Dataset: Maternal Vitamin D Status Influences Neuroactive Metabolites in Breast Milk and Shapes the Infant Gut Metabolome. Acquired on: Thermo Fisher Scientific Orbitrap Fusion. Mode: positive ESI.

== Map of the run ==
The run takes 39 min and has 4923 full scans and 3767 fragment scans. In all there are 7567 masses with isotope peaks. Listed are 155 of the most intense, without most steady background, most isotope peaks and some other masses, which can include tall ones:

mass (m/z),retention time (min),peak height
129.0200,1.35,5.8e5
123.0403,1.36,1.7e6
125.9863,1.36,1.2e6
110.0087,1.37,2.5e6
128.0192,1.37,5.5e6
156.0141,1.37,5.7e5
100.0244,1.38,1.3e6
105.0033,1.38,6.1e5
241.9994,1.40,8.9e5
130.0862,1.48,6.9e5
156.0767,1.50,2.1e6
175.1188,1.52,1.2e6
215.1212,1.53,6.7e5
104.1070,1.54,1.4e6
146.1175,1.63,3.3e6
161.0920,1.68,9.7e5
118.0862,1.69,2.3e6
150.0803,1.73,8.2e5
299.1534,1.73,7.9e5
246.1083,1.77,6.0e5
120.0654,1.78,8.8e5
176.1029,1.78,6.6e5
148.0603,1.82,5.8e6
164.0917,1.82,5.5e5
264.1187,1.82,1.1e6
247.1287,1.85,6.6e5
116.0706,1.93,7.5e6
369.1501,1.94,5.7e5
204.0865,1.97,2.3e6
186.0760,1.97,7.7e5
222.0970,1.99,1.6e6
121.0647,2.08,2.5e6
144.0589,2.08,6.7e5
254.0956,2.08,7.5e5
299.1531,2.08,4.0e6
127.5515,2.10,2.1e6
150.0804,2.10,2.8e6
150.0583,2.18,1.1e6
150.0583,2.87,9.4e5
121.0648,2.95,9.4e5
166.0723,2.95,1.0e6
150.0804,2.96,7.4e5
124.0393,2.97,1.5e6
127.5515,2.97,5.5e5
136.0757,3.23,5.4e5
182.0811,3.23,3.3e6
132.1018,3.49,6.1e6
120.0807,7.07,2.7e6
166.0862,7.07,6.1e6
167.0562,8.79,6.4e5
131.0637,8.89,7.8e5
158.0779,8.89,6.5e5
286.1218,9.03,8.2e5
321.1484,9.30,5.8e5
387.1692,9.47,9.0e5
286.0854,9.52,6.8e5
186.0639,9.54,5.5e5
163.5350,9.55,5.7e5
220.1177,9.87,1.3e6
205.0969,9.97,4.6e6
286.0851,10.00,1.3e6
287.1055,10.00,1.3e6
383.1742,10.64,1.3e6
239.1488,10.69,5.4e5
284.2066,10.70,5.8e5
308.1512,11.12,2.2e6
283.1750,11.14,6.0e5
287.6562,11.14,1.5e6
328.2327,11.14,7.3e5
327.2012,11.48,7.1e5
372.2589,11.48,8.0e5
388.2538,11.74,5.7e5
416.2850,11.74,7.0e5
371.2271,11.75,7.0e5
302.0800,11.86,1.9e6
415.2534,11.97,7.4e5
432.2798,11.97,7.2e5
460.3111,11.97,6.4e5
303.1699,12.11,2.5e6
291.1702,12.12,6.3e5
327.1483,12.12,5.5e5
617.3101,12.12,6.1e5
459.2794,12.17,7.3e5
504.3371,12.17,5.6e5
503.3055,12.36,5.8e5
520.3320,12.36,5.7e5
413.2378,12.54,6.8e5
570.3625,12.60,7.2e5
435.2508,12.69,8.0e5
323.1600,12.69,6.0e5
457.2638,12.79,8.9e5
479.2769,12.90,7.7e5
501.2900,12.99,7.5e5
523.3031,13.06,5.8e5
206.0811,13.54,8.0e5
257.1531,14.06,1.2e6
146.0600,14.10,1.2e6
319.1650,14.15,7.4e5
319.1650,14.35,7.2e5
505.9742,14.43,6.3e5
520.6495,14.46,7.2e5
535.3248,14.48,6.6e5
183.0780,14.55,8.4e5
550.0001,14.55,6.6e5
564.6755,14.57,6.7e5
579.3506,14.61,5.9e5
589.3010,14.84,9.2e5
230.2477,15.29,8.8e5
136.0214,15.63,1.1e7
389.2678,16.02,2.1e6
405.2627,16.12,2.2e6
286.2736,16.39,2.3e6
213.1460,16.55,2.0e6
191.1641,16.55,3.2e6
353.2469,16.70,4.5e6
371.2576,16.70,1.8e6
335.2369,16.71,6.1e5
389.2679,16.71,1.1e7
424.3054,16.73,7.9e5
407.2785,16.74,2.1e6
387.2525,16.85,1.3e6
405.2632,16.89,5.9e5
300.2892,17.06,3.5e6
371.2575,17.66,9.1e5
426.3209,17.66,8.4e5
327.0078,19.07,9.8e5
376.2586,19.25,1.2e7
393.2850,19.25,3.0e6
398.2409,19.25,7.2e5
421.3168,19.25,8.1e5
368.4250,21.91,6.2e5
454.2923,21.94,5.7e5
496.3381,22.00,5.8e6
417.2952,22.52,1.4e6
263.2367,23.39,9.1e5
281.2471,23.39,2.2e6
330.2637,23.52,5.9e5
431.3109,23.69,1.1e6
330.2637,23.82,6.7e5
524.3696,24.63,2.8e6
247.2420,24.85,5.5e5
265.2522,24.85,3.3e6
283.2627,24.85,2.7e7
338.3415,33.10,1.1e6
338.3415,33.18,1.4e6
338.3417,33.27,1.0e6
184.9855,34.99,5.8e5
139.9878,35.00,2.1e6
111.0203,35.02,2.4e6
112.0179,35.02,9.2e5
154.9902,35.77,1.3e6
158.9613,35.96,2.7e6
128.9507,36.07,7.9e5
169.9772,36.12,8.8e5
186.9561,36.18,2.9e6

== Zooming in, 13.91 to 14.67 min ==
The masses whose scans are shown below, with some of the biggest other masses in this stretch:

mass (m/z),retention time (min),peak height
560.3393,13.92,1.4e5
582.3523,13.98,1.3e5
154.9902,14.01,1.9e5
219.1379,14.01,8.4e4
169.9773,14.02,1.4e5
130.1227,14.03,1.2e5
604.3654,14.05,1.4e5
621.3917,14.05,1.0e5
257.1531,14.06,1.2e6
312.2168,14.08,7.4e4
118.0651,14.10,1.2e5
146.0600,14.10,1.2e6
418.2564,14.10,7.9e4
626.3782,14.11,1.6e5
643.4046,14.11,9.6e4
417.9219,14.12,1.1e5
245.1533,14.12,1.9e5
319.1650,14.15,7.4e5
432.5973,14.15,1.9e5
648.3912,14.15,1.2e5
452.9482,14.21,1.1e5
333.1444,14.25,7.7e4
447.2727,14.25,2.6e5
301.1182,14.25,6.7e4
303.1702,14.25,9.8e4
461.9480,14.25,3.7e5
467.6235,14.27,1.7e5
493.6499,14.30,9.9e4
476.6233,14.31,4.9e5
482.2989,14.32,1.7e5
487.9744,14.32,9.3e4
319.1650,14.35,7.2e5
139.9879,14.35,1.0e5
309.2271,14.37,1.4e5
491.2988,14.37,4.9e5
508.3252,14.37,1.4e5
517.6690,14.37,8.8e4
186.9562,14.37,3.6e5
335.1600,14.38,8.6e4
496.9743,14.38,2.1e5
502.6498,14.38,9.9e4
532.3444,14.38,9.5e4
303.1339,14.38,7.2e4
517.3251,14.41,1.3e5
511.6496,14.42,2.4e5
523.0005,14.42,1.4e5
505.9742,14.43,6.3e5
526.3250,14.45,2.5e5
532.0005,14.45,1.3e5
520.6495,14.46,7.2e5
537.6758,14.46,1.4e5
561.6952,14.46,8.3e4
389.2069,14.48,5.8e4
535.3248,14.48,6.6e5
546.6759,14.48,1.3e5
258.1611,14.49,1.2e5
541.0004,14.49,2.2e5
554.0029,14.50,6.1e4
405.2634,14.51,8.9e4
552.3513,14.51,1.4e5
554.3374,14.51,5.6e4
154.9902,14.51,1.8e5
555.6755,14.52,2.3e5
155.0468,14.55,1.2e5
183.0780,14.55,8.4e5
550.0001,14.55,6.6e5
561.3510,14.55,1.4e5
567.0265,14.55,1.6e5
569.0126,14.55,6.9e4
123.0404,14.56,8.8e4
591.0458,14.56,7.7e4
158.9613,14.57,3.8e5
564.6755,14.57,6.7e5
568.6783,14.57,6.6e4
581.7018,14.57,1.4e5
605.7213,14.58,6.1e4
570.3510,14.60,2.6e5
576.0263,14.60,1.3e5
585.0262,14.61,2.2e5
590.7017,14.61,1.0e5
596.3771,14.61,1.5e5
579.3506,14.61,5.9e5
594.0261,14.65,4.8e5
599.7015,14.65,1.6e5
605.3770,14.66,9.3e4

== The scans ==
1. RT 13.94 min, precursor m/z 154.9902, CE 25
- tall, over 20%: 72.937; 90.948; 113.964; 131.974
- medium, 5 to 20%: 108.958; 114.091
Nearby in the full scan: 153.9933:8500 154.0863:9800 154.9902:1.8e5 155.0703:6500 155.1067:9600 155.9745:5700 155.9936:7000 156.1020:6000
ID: Likely inorganic or metal-containing ion. (p = 0.80)

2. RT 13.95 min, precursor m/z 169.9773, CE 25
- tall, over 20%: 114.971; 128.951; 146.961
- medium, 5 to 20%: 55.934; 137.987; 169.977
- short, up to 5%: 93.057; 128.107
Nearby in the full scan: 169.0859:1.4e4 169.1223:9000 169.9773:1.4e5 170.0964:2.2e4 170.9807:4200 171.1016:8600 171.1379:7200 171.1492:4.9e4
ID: Likely inorganic or metal-containing ion. (p = 0.80)

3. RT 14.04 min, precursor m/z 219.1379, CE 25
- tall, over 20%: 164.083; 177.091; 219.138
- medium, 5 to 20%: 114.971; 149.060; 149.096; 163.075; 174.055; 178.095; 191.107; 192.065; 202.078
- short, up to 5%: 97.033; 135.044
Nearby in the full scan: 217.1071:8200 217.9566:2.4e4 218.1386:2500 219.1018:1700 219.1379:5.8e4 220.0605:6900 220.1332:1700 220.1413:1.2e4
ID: The ion is C14H19O2+. (p = 0.99).
Structure candidates for C14H18O2 [M+H]+, most likely first:
- 2,2,7,7-tetramethyl-3,6-dihydrofuro[3,2-g][1]benzofuran, CC1(C)Cc2ccc3c(c2O1)OC(C)(C)C3, p=0.23
- 2,2-dimethyl-7-(2-methylprop-2-enoxy)-3H-1-benzofuran, C=C(C)COc1cccc2c1OC(C)(C)C2, p=0.17
- something else, p=0.60
Peaks:
- 135.044: C8H7O2+
- 149.060: C9H9O2+
- 149.096: C10H13O+
- 163.075: C10H11O2+
- 164.083: C10H12O2+•
- 177.091: C11H13O2+
- 191.107: C12H15O2+
- 219.138: C14H19O2+ precursor

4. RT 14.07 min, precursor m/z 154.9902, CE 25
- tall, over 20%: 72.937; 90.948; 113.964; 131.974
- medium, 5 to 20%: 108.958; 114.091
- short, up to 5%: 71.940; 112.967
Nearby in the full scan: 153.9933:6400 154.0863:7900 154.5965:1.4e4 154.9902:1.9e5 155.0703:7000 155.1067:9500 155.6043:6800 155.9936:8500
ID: Likely inorganic or metal-containing ion. (p = 0.80)

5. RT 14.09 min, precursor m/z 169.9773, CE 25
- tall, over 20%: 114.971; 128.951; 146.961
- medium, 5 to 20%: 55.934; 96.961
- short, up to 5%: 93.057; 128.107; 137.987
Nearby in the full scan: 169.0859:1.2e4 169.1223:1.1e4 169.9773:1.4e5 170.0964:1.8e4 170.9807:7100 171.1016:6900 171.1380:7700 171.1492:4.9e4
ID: Likely inorganic or metal-containing ion. (p = 0.80)

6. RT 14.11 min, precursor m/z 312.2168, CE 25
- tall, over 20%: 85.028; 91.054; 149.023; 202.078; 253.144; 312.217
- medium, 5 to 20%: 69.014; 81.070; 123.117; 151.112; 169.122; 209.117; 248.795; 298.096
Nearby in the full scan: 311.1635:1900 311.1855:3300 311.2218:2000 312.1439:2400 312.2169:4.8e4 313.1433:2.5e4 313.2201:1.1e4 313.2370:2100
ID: The ion is C17H30NO4+. (p = 1.00). Class: Fatty Acyls.
Peaks:
- 81.070: C6H9+
- 85.028: C4H5O2+
- 91.054: C7H7+
- 123.117: C9H15+
- 149.023: C8H5O3+
- 151.112: C10H15O+
- 169.122: C10H17O2+
- 209.117: C12H17O3+
- 253.144: C14H21O4+
- 312.217: C17H30NO4+ precursor

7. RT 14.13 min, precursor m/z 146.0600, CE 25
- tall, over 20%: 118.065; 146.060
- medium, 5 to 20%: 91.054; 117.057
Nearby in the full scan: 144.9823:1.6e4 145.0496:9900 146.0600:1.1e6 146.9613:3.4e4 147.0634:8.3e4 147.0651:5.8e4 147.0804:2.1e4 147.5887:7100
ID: The ion is C9H8NO+. (p = 1.00).
Peaks:
- 91.054: C7H7+
- 118.065: C8H8N+
- 146.060: C9H8NO+ precursor

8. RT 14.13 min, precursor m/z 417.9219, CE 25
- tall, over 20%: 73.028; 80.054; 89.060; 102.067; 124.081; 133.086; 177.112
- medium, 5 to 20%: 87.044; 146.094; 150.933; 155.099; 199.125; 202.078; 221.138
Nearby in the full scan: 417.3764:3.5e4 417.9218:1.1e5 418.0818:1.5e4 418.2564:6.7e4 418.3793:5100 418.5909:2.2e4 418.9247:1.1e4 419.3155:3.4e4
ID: Fragments with one fitting formula: 133.086 C6H13O3+, 89.060 C4H9O2+, 87.044 C4H7O2+, 73.028 C3H5O2+. Commonly read as 133.086 (polyethylene glycol unit), 89.060 (polyethylene glycol unit), though other structures fit. Formula: undetermined. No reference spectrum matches. The spectrum may be mixed.

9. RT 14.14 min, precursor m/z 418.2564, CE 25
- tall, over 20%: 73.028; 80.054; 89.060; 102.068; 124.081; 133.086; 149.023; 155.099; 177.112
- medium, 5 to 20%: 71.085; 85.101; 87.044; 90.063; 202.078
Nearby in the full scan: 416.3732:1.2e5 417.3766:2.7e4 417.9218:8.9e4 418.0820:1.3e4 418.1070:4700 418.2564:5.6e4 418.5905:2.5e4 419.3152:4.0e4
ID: Fragments with one fitting formula: 133.086 C6H13O3+, 89.060 C4H9O2+, 87.044 C4H7O2+, 85.101 C6H13+, 73.028 C3H5O2+, 71.085 C5H11+. Commonly read as 133.086 (polyethylene glycol unit), 89.060 (polyethylene glycol unit), though other structures fit. Formula: undetermined. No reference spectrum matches. The spectrum may be mixed.

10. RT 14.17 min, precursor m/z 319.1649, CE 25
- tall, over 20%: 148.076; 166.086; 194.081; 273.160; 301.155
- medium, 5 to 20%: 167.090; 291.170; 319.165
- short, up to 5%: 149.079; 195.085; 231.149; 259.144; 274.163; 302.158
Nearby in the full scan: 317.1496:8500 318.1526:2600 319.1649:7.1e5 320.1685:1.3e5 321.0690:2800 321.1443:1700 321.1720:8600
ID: C17H23N2O4+; most likely C17H22N2O4 as [M+H]+. No structure assigned. (p = 0.96).
Peaks:
- 148.076: C9H10NO+
- 166.086: C9H12NO2+
- 194.081: C10H12NO3+
- 231.149: C14H19N2O+
- 259.144: C15H19N2O2+
- 273.160: C16H21N2O2+
- 291.170: C16H23N2O3+
- 301.155: C17H21N2O3+
- 319.165: C17H23N2O4+ precursor

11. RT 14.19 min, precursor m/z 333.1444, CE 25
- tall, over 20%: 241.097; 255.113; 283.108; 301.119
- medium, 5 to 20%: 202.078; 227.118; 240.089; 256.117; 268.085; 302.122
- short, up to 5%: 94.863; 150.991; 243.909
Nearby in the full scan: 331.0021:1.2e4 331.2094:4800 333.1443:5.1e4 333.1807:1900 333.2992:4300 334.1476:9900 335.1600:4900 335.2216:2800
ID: C17H21N2O5+; most likely C17H20N2O5 as [M+H]+. No structure assigned. (p = 0.98).
Peaks:
- 227.118: C14H15N2O+
- 241.097: C14H13N2O2+
- 255.113: C15H15N2O2+
- 283.108: C16H15N2O3+
- 301.119: C16H17N2O4+

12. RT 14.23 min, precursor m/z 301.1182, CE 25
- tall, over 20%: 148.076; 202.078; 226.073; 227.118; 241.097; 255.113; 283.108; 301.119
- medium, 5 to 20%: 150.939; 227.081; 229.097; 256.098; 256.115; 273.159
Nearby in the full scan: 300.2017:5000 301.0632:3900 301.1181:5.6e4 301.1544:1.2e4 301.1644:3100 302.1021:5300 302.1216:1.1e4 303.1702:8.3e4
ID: Elutes with scan 11, which has this ion among its fragments, so it may be a piece broken off in the ion source. Without that clue: The ion is C16H17N2O4+. (p = 1.00).
Peaks:
- 148.076: C9H10NO+
- 226.073: C13H10N2O2+•
- 227.081: C13H11N2O2+
- 227.118: C14H15N2O+
- 229.097: C13H13N2O2+
- 241.097: C14H13N2O2+
- 255.113: C15H15N2O2+
- 256.098: C15H14NO3+
- 283.108: C16H15N2O3+
- 301.119: C16H17N2O4+ precursor

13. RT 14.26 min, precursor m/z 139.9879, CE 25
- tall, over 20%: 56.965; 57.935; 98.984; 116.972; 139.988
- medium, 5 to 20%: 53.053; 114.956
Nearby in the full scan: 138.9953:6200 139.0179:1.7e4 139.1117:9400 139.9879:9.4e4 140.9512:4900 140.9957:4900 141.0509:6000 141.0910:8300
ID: Likely inorganic or metal-containing ion. (p = 0.80)

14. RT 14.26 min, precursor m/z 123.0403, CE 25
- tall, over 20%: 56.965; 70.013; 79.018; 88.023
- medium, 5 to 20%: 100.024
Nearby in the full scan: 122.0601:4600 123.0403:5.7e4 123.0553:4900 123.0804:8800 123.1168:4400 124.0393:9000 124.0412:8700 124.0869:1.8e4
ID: Likely magnesium adduct ion: MgC4H7N2O+. (p = 0.75)

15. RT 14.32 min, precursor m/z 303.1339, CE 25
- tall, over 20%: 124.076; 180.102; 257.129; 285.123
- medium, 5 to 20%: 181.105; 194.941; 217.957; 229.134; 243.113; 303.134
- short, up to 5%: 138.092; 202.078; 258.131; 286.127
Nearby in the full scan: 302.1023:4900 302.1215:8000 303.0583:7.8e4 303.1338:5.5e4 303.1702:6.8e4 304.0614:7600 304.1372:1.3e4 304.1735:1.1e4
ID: C16H19N2O4+; most likely C16H18N2O4 as [M+H]+. No structure assigned. (p = 0.91).
Structure candidates for C16H18N2O4 [M+H]+, most likely first:
- C=CC1=C(C)C(=CC2=C(C)C(CCC(=O)O)C(=O)N2)NC1=O, p=0.13
- something else, p=0.87
Peaks:
- 124.076: C7H10NO+
- 180.102: C10H14NO2+
- 229.134: C14H17N2O+
- 243.113: C14H15N2O2+
- 257.129: C15H17N2O2+
- 285.123: C16H17N2O3+
- 303.134: C16H19N2O4+ precursor

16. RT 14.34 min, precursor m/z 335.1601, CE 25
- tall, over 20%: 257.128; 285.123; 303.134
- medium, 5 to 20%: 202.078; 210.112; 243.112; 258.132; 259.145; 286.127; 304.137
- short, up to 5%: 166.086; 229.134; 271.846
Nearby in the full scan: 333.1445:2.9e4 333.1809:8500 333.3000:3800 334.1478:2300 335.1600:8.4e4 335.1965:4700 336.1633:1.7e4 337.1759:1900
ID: C17H23N2O5+; most likely C17H22N2O5 as [M+H]+. No structure assigned. (p = 0.99).
Peaks:
- 210.112: C11H16NO3+
- 229.134: C14H17N2O+
- 243.112: C14H15N2O2+
- 257.128: C15H17N2O2+
- 259.145: C15H19N2O2+
- 285.123: C16H17N2O3+
- 303.134: C16H19N2O4+

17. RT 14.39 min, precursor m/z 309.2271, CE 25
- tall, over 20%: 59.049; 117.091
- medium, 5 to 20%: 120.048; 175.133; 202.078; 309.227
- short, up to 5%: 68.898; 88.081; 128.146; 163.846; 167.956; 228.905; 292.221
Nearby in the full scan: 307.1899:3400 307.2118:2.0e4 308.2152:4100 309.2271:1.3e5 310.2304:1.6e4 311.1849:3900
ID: Ion formula probably C15H33O6+. This spectrum alone may not be enough to confirm it. (p = 0.84).
Peaks:
- 59.049: C3H7O+
- 117.091: C6H13O2+
- 175.133: C9H19O3+
- 309.227: C15H33O6+ precursor

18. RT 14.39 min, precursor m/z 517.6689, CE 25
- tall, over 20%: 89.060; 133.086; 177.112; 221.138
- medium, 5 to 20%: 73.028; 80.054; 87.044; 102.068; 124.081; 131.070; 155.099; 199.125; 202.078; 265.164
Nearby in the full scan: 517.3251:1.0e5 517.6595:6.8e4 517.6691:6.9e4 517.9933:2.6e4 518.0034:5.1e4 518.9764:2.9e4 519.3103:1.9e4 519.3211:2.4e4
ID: Fragments with one fitting formula: 133.086 C6H13O3+, 131.070 C6H11O3+, 89.060 C4H9O2+, 87.044 C4H7O2+, 73.028 C3H5O2+. Commonly read as 133.086 (polyethylene glycol unit), 89.060 (polyethylene glycol unit), though other structures fit. Formula: undetermined. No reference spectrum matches. The spectrum may be mixed.

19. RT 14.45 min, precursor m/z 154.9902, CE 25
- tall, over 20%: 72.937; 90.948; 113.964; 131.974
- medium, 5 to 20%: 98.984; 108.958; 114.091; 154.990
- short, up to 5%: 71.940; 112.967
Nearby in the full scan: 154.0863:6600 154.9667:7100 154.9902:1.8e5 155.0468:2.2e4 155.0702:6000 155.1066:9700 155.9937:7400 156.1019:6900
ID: Likely inorganic or metal-containing ion. (p = 0.80)

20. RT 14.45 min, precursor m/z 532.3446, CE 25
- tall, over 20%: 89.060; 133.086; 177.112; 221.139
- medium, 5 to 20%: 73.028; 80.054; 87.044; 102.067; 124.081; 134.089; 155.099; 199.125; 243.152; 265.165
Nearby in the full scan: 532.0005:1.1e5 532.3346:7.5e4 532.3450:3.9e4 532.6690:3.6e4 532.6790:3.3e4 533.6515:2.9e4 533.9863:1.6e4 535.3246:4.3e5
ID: Fragments with one fitting formula: 133.086 C6H13O3+, 89.060 C4H9O2+, 87.044 C4H7O2+, 73.028 C3H5O2+. Commonly read as 133.086 (polyethylene glycol unit), 89.060 (polyethylene glycol unit), though other structures fit. Formula: undetermined. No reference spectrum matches. The spectrum may be mixed.

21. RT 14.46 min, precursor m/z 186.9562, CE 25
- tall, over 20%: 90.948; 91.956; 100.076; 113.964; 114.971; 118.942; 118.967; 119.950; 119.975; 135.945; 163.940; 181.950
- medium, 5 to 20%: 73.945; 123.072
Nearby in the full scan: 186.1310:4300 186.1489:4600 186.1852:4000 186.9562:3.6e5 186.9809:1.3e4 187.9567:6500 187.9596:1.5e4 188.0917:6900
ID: Likely inorganic or metal-containing ion. (p = 0.80)

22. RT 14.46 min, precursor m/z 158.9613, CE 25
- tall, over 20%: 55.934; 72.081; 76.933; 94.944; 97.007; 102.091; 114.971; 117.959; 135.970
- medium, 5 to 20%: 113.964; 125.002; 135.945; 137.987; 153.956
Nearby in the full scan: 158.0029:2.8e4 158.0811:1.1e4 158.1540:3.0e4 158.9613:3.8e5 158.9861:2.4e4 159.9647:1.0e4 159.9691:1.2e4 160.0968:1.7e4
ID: Likely salt cluster ion. (p = 0.80)

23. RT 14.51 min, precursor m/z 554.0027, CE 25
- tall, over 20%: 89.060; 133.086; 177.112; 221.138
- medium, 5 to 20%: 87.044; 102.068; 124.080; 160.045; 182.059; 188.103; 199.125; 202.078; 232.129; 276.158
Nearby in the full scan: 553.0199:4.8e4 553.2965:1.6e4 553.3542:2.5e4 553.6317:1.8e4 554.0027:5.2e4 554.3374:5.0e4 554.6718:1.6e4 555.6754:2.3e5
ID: Fragments with one fitting formula: 133.086 C6H13O3+, 89.060 C4H9O2+, 87.044 C4H7O2+. Commonly read as 133.086 (polyethylene glycol unit), 89.060 (polyethylene glycol unit), though other structures fit. Formula: undetermined. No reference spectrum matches. The spectrum may be mixed.

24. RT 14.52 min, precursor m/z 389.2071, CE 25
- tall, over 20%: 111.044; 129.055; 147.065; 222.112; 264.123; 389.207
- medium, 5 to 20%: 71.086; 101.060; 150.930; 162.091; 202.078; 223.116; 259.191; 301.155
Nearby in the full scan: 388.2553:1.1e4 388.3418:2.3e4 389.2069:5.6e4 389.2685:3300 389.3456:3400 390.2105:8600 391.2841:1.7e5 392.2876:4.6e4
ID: Ranked ion formulas (unconfirmed): C21H29N2O5+ 0.74. If right, neutral C21H28N2O5, [M+H]+. If C21H29N2O5+: assigned product ions: 301.155 C17H21N2O3+, 264.123 C14H18NO4+, 222.112 C12H16NO3+, 162.091 C10H12NO+, 147.065 C6H11O4+, 129.055 C6H9O3+, 111.044 C6H7O2+, 101.060 C5H9O2+, 71.086 C5H11+. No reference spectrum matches.

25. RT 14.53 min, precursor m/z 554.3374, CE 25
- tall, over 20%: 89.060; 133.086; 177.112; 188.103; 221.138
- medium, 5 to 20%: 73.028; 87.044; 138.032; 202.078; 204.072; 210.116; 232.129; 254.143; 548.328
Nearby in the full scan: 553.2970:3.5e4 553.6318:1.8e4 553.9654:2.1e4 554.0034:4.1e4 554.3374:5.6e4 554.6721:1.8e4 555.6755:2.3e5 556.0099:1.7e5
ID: Fragments with one fitting formula: 133.086 C6H13O3+, 89.060 C4H9O2+, 87.044 C4H7O2+, 73.028 C3H5O2+. Commonly read as 133.086 (polyethylene glycol unit), 89.060 (polyethylene glycol unit), though other structures fit. Formula: undetermined. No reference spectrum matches. The spectrum may be mixed.

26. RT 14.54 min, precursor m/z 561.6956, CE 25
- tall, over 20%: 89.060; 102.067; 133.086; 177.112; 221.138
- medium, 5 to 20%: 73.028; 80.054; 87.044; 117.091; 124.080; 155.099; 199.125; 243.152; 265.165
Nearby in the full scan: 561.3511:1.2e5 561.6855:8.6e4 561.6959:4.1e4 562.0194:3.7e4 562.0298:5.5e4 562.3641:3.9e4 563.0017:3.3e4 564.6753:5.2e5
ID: Fragments with one fitting formula: 133.086 C6H13O3+, 117.091 C6H13O2+, 89.060 C4H9O2+, 87.044 C4H7O2+, 73.028 C3H5O2+. Commonly read as 133.086 (polyethylene glycol unit), 89.060 (polyethylene glycol unit), though other structures fit. Formula: undetermined. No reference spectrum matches. The spectrum may be mixed.

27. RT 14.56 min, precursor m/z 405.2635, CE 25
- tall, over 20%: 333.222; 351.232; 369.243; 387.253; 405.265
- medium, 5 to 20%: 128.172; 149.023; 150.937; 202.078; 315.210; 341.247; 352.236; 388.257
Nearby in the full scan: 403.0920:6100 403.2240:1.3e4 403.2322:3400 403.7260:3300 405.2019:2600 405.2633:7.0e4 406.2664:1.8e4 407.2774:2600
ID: C24H37O5+; most likely C24H36O5 as [M+H]+. No structure assigned. (p = 0.96). Class: Steroids and steroid derivatives.
Structure candidates for C24H36O5 [M+H]+, most likely first:
- 3alpha,12alpha-Dihydroxy-6-oxo-5beta-chol-7-en-24-oic Acid, CC(CCC(=O)O)C1CCC2C3=CC(=O)C4CC(O)CCC4(C)C3CC(O)C21C, p=0.24
- 2beta,3beta-Dihydroxy-6-oxo-5alpha-chol-7-en-24-oic acid, CC(CCC(=O)O)C1CCC2C3=CC(=O)C4CC(O)C(O)CC4(C)C3CCC21C, p=0.13
- 6,7-diketolithocholic acid, CC(CCC(=O)O)C1CCC2C3C(=O)C(=O)C4CC(O)CCC4(C)C3CCC12C, p=0.11
- CC(CCC(=O)O)C1CCC2C3C(=CC(=O)C12C)C1(C)CCC(O)CC1CC3O, p=0.08
- 3alpha,11-Dihydroxy-12-oxo-5beta-chol-9(11)-en-24-oic Acid, CC(CCC(=O)O)C1CCC2C3CCC4CC(O)CCC4(C)C3=C(O)C(=O)C12C, p=0.06
- something else, p=0.38
Peaks:
- 149.023: C8H5O3+
- 315.210: C24H27+
- 333.222: C24H29O+
- 341.247: C23H33O2+
- 351.232: C24H31O2+
- 369.243: C24H33O3+
- 387.253: C24H35O4+
- 405.265: C24H37O5+ precursor

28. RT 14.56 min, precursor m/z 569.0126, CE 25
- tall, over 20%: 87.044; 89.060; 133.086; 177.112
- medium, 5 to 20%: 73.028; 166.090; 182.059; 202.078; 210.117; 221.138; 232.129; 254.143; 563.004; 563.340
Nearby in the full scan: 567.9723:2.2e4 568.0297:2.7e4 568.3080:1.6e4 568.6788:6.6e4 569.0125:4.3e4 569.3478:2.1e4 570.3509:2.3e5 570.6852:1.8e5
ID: Fragments with one fitting formula: 133.086 C6H13O3+, 89.060 C4H9O2+, 87.044 C4H7O2+, 73.028 C3H5O2+. Commonly read as 133.086 (polyethylene glycol unit), 89.060 (polyethylene glycol unit), though other structures fit. Formula: undetermined. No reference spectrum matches. The spectrum may be mixed.

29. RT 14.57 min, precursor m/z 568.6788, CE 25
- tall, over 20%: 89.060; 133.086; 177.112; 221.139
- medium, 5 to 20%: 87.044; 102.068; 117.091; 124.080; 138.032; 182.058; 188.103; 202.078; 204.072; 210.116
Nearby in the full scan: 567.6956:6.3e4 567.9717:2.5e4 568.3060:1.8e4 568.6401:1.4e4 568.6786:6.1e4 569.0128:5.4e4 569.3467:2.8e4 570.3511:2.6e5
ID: Fragments with one fitting formula: 133.086 C6H13O3+, 117.091 C6H13O2+, 89.060 C4H9O2+, 87.044 C4H7O2+. Commonly read as 133.086 (polyethylene glycol unit), 89.060 (polyethylene glycol unit), though other structures fit. Formula: undetermined. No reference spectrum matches. The spectrum may be mixed.

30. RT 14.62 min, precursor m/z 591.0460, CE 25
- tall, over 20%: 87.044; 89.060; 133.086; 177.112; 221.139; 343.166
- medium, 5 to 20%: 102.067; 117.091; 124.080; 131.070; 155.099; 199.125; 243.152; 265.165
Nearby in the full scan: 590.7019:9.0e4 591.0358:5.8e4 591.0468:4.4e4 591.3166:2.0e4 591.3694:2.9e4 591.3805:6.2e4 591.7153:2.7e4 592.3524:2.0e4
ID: Fragments with one fitting formula: 133.086 C6H13O3+, 131.070 C6H11O3+, 117.091 C6H13O2+, 89.060 C4H9O2+, 87.044 C4H7O2+. Commonly read as 133.086 (polyethylene glycol unit), 89.060 (polyethylene glycol unit), though other structures fit. Formula: undetermined. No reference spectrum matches. The spectrum may be mixed.

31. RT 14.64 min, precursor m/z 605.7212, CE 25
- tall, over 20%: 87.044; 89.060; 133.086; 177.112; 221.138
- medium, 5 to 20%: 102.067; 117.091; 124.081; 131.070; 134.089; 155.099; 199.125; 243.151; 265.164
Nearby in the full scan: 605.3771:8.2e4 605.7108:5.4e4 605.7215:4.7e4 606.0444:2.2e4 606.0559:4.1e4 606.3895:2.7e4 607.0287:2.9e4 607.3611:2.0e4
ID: Fragments with one fitting formula: 133.086 C6H13O3+, 131.070 C6H11O3+, 117.091 C6H13O2+, 89.060 C4H9O2+, 87.044 C4H7O2+. Commonly read as 133.086 (polyethylene glycol unit), 89.060 (polyethylene glycol unit), though other structures fit. Formula: undetermined. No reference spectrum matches. The spectrum may be mixed.

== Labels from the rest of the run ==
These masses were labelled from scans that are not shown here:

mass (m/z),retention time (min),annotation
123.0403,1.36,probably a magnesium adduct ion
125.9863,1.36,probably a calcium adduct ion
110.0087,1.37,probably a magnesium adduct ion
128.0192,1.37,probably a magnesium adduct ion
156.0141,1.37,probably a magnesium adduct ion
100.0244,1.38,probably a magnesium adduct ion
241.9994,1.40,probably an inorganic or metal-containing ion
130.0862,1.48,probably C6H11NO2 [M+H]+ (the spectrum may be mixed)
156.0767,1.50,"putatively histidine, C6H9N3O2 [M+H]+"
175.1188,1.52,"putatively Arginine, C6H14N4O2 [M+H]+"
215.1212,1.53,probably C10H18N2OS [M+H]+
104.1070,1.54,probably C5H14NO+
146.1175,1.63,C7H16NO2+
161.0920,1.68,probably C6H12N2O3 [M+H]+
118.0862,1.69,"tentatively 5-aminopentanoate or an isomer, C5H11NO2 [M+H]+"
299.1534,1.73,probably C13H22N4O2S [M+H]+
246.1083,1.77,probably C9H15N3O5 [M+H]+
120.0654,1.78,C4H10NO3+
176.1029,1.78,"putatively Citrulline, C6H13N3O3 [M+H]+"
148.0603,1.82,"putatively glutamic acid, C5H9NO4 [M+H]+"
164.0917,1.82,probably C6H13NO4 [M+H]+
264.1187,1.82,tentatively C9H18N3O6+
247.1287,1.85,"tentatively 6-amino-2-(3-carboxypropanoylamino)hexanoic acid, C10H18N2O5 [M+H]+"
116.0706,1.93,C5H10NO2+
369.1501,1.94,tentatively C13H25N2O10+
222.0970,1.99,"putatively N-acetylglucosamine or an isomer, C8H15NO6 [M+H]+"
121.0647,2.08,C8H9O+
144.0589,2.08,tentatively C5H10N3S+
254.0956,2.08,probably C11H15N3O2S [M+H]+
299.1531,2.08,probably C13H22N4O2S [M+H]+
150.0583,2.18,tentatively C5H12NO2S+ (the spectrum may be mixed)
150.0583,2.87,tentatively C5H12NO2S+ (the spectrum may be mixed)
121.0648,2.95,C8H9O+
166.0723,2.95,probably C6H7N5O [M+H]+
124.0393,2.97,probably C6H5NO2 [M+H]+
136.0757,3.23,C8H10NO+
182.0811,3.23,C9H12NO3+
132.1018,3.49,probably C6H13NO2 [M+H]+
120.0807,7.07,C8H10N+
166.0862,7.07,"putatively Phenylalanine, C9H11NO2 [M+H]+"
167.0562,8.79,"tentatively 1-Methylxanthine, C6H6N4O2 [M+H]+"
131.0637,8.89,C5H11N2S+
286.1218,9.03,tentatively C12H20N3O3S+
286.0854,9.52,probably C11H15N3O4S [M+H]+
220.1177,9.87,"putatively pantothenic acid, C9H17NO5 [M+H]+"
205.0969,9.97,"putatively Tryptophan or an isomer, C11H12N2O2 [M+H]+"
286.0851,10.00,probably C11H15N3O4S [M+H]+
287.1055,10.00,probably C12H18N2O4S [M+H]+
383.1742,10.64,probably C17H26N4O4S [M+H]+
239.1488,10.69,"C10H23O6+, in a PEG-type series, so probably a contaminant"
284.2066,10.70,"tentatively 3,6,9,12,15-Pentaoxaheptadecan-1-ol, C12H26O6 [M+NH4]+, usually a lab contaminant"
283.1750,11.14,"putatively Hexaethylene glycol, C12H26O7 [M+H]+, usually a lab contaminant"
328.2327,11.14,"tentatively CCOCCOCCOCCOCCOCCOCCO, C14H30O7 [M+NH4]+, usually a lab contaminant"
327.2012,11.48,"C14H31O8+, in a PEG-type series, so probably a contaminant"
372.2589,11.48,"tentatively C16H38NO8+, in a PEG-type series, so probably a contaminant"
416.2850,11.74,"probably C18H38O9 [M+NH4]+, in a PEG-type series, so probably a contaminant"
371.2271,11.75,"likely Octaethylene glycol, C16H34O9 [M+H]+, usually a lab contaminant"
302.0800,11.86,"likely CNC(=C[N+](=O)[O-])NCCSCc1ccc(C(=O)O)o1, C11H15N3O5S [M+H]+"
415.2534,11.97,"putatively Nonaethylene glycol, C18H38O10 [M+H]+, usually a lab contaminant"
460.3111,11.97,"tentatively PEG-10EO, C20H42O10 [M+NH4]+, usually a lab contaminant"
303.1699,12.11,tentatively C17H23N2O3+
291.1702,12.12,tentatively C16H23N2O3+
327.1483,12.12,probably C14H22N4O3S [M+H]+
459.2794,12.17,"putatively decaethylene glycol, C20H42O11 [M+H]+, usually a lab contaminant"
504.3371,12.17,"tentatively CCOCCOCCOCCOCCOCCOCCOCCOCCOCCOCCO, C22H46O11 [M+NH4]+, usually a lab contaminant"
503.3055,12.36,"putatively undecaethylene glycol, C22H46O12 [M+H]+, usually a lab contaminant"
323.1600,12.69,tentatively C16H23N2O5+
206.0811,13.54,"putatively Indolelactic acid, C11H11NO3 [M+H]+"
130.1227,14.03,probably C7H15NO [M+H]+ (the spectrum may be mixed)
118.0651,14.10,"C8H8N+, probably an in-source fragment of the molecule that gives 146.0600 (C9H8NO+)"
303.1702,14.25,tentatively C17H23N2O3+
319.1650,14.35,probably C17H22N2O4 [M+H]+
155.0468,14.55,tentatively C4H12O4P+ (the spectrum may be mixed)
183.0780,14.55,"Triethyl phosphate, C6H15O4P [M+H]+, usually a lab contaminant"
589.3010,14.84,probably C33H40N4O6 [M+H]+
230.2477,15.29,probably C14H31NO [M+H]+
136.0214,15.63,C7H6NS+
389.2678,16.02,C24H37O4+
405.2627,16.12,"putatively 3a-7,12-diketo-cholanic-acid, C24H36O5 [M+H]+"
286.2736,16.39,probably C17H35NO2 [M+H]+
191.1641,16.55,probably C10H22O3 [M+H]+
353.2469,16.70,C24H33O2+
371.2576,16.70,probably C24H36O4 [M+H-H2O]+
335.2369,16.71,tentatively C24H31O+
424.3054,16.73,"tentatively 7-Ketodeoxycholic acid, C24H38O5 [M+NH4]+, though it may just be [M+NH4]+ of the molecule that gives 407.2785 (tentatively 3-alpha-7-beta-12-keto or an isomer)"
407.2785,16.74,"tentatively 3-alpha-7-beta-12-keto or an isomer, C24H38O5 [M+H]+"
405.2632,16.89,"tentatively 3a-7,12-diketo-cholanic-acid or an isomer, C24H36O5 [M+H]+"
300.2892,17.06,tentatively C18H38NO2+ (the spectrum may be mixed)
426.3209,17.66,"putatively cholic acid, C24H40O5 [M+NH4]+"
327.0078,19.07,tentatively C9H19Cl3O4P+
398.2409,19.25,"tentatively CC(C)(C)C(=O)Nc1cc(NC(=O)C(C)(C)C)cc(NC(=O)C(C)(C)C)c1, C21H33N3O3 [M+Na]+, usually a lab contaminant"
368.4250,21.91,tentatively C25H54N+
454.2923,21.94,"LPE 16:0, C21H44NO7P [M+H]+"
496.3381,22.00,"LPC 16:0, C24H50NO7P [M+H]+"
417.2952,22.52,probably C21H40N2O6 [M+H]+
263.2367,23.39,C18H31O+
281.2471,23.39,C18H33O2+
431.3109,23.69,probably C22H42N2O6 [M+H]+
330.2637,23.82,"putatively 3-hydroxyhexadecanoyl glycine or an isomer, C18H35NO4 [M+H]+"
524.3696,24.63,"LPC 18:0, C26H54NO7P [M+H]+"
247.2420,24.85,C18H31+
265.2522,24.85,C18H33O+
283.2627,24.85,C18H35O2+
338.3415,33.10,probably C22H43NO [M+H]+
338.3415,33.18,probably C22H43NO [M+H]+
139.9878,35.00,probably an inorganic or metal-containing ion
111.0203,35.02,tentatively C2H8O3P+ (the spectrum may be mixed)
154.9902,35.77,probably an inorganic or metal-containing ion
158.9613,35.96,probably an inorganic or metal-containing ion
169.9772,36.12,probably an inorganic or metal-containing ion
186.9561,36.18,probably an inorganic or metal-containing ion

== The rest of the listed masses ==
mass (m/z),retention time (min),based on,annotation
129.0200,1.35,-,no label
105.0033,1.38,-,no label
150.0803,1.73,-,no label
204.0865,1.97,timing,probably [M+H-H2O]+ of the molecule that gives 222.0970 (putatively N-acetylglucosamine or an isomer)
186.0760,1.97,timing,probably [M+H-2H2O]+ of the molecule that gives 222.0970 (putatively N-acetylglucosamine or an isomer)
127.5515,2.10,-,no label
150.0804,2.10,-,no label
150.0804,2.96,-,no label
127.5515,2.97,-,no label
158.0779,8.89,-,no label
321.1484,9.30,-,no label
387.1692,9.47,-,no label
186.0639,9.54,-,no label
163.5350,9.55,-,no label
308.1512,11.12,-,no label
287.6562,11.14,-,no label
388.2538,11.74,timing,"probably [M+NH4]+ of the molecule that gives 371.2271 (likely Octaethylene glycol), usually a lab contaminant"
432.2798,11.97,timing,"probably [M+NH4]+ of the molecule that gives 415.2534 (putatively Nonaethylene glycol), usually a lab contaminant"
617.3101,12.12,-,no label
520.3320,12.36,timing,"probably [M+NH4]+ of the molecule that gives 503.3055 (putatively undecaethylene glycol), usually a lab contaminant"
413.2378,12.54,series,"probably an ethoxylated polymer, one of a series 44.026 Da apart in neutral mass"
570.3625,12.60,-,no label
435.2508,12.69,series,"probably an ethoxylated polymer, one of a series 44.026 Da apart in neutral mass"
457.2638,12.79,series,"probably an ethoxylated polymer, one of a series 44.026 Da apart in neutral mass"
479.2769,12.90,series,"probably an ethoxylated polymer, one of a series 44.026 Da apart in neutral mass"
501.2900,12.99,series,"probably an ethoxylated polymer, one of a series 44.026 Da apart in neutral mass"
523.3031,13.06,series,"probably an ethoxylated polymer, one of a series 44.026 Da apart in neutral mass"
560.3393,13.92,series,"probably an ethoxylated polymer, one of a series 44.026 Da apart in neutral mass"
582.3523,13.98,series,"probably an ethoxylated polymer, one of a series 44.026 Da apart in neutral mass"
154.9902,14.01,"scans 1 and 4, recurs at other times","probably an inorganic or metal-containing ion (perhaps background, or a peak's tail)"
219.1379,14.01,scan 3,C14H19O2+
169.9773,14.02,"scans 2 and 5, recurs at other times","probably an inorganic or metal-containing ion (perhaps background, or a peak's tail)"
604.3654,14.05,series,"probably an ethoxylated polymer, one of a series 44.026 Da apart in neutral mass"
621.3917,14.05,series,"probably an ethoxylated polymer, one of a series 44.026 Da apart in neutral mass"
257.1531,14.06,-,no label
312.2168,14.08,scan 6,C17H30NO4+
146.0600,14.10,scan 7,C9H8NO+
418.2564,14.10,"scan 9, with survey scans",probably an isotope peak of 417.9219
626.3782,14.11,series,"probably an ethoxylated polymer, one of a series 44.026 Da apart in neutral mass"
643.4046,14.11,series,"probably an ethoxylated polymer, one of a series 44.026 Da apart in neutral mass"
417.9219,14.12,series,"probably an ethoxylated polymer, one of a series 44.026 Da apart in neutral mass"
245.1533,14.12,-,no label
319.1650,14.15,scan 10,probably C17H22N2O4 [M+H]+
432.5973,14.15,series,"probably an ethoxylated polymer, one of a series 44.026 Da apart in neutral mass"
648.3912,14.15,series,"probably an ethoxylated polymer, one of a series 44.026 Da apart in neutral mass"
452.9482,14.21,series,"probably an ethoxylated polymer, one of a series 44.026 Da apart in neutral mass"
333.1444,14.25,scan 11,probably C17H20N2O5 [M+H]+
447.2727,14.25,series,"probably an ethoxylated polymer, one of a series 44.026 Da apart in neutral mass"
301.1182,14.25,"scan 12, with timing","C16H17N2O4+, probably an in-source fragment of the molecule that gives 333.1444 (C17H20N2O5)"
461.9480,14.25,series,"probably an ethoxylated polymer, one of a series 44.026 Da apart in neutral mass"
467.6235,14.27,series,"probably an ethoxylated polymer, one of a series 44.026 Da apart in neutral mass"
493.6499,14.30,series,"probably an ethoxylated polymer, one of a series 44.026 Da apart in neutral mass"
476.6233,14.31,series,"probably an ethoxylated polymer, one of a series 44.026 Da apart in neutral mass"
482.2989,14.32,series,"probably an ethoxylated polymer, one of a series 44.026 Da apart in neutral mass"
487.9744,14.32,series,"probably an ethoxylated polymer, one of a series 44.026 Da apart in neutral mass"
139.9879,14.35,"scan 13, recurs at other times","probably an inorganic or metal-containing ion (perhaps background, or a peak's tail)"
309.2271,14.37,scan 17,tentatively C15H33O6+
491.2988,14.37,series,"probably an ethoxylated polymer, one of a series 44.026 Da apart in neutral mass"
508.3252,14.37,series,"probably an ethoxylated polymer, one of a series 44.026 Da apart in neutral mass"
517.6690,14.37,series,"probably an ethoxylated polymer, one of a series 44.026 Da apart in neutral mass"
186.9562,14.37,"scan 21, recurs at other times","probably an inorganic or metal-containing ion (perhaps background, or a peak's tail)"
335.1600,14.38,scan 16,probably C17H22N2O5 [M+H]+
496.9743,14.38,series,"probably an ethoxylated polymer, one of a series 44.026 Da apart in neutral mass"
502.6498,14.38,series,"probably an ethoxylated polymer, one of a series 44.026 Da apart in neutral mass"
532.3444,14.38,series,"probably an ethoxylated polymer, one of a series 44.026 Da apart in neutral mass"
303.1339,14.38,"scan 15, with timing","C16H19N2O4+, probably an in-source fragment of the molecule that gives 335.1600 (C17H22N2O5)"
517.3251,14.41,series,"probably an ethoxylated polymer, one of a series 44.026 Da apart in neutral mass"
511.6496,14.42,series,"probably an ethoxylated polymer, one of a series 44.026 Da apart in neutral mass"
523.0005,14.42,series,"probably an ethoxylated polymer, one of a series 44.026 Da apart in neutral mass"
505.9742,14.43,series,"probably an ethoxylated polymer, one of a series 44.026 Da apart in neutral mass"
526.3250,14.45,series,"probably an ethoxylated polymer, one of a series 44.026 Da apart in neutral mass"
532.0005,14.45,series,"probably an ethoxylated polymer, one of a series 44.026 Da apart in neutral mass"
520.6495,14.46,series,"probably an ethoxylated polymer, one of a series 44.026 Da apart in neutral mass"
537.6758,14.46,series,"probably an ethoxylated polymer, one of a series 44.026 Da apart in neutral mass"
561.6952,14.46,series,"probably an ethoxylated polymer, one of a series 44.026 Da apart in neutral mass"
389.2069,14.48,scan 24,no label
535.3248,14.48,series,"probably an ethoxylated polymer, one of a series 44.026 Da apart in neutral mass"
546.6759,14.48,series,"probably an ethoxylated polymer, one of a series 44.026 Da apart in neutral mass"
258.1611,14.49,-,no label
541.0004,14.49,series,"probably an ethoxylated polymer, one of a series 44.026 Da apart in neutral mass"
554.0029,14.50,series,"probably an ethoxylated polymer, one of a series 44.026 Da apart in neutral mass"
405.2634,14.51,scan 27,probably C24H36O5 [M+H]+
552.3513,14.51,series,"probably an ethoxylated polymer, one of a series 44.026 Da apart in neutral mass"
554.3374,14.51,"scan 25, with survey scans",probably an isotope peak of 554.0029
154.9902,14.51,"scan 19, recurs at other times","probably an inorganic or metal-containing ion (perhaps background, or a peak's tail)"
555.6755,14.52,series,"probably an ethoxylated polymer, one of a series 44.026 Da apart in neutral mass"
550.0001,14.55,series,"probably an ethoxylated polymer, one of a series 44.026 Da apart in neutral mass"
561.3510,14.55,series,"probably an ethoxylated polymer, one of a series 44.026 Da apart in neutral mass"
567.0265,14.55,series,"probably an ethoxylated polymer, one of a series 44.026 Da apart in neutral mass"
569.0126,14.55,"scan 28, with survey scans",probably an isotope peak of 568.6783
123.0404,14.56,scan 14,probably a magnesium adduct ion
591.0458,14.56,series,"probably an ethoxylated polymer, one of a series 44.026 Da apart in neutral mass"
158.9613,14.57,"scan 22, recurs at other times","probably a salt cluster ion (perhaps background, or a peak's tail)"
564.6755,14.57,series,"probably an ethoxylated polymer, one of a series 44.026 Da apart in neutral mass"
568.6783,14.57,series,"probably an ethoxylated polymer, one of a series 44.026 Da apart in neutral mass"
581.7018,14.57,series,"probably an ethoxylated polymer, one of a series 44.026 Da apart in neutral mass"
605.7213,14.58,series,"probably an ethoxylated polymer, one of a series 44.026 Da apart in neutral mass"
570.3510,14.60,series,"probably an ethoxylated polymer, one of a series 44.026 Da apart in neutral mass"
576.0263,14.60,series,"probably an ethoxylated polymer, one of a series 44.026 Da apart in neutral mass"
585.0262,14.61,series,"probably an ethoxylated polymer, one of a series 44.026 Da apart in neutral mass"
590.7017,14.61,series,"probably an ethoxylated polymer, one of a series 44.026 Da apart in neutral mass"
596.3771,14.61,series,"probably an ethoxylated polymer, one of a series 44.026 Da apart in neutral mass"
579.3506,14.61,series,"probably an ethoxylated polymer, one of a series 44.026 Da apart in neutral mass"
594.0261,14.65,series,"probably an ethoxylated polymer, one of a series 44.026 Da apart in neutral mass"
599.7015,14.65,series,"probably an ethoxylated polymer, one of a series 44.026 Da apart in neutral mass"
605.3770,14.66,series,"probably an ethoxylated polymer, one of a series 44.026 Da apart in neutral mass"
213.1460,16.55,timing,probably [M+Na]+ of the molecule that gives 191.1641 (C10H22O3)
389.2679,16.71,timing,probably [M+H-H2O]+ of the molecule that gives 407.2785 (tentatively 3-alpha-7-beta-12-keto or an isomer)
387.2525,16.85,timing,"probably [M+H-H2O]+ of the molecule that gives 405.2632 (tentatively 3a-7,12-diketo-cholanic-acid or an isomer)"
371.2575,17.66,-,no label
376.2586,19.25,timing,"probably [M+H]+ of the molecule that gives 398.2409 (C21H33N3O3), usually a lab contaminant"
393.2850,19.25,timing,"probably [M+NH4]+ of the molecule that gives 398.2409 (C21H33N3O3), usually a lab contaminant"
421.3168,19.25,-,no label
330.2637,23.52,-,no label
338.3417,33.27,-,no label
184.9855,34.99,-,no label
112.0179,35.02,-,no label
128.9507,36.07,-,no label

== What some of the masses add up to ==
- At 1.99 min, 3 masses probably come from one molecule, putatively N-acetylglucosamine or an isomer (C8H15NO6): 222.0970 [M+H]+, 204.0865 [M+H-H2O]+ and 186.0760 [M+H-2H2O]+.
- At 11.75 min, 2 masses probably come from one molecule, likely Octaethylene glycol (C16H34O9), usually a lab contaminant: 371.2271 [M+H]+ and 388.2538 [M+NH4]+.
- At 11.97 min, 2 masses probably come from one molecule, putatively Nonaethylene glycol (C18H38O10), usually a lab contaminant: 415.2534 [M+H]+ and 432.2798 [M+NH4]+.
- At 12.36 min, 2 masses probably come from one molecule, putatively undecaethylene glycol (C22H46O12), usually a lab contaminant: 503.3055 [M+H]+ and 520.3320 [M+NH4]+.
- At 14.25 min, 2 masses probably come from one molecule, C17H20N2O5: 333.1444 [M+H]+ and 301.1182 fragment.
- At 14.38 min, 2 masses probably come from one molecule, C17H22N2O5: 335.1600 [M+H]+ and 303.1339 fragment.
- At 16.55 min, 2 masses probably come from one molecule, C10H22O3: 191.1641 [M+H]+ and 213.1460 [M+Na]+.
- At 16.74 min, 2 masses probably come from one molecule, tentatively 3-alpha-7-beta-12-keto or an isomer (C24H38O5): 407.2785 [M+H]+ and 389.2679 [M+H-H2O]+.
- At 16.89 min, 2 masses probably come from one molecule, tentatively 3a-7,12-diketo-cholanic-acid or an isomer (C24H36O5): 405.2632 [M+H]+ and 387.2525 [M+H-H2O]+.
- At 19.25 min, 3 masses probably come from one molecule, tentatively CC(C)(C)C(=O)Nc1cc(NC(=O)C(C)(C)C)cc(NC(=O)C(C)(C)C)c1 (C21H33N3O3), usually a lab contaminant: 398.2409 [M+Na]+, 376.2586 [M+H]+ and 393.2850 [M+NH4]+.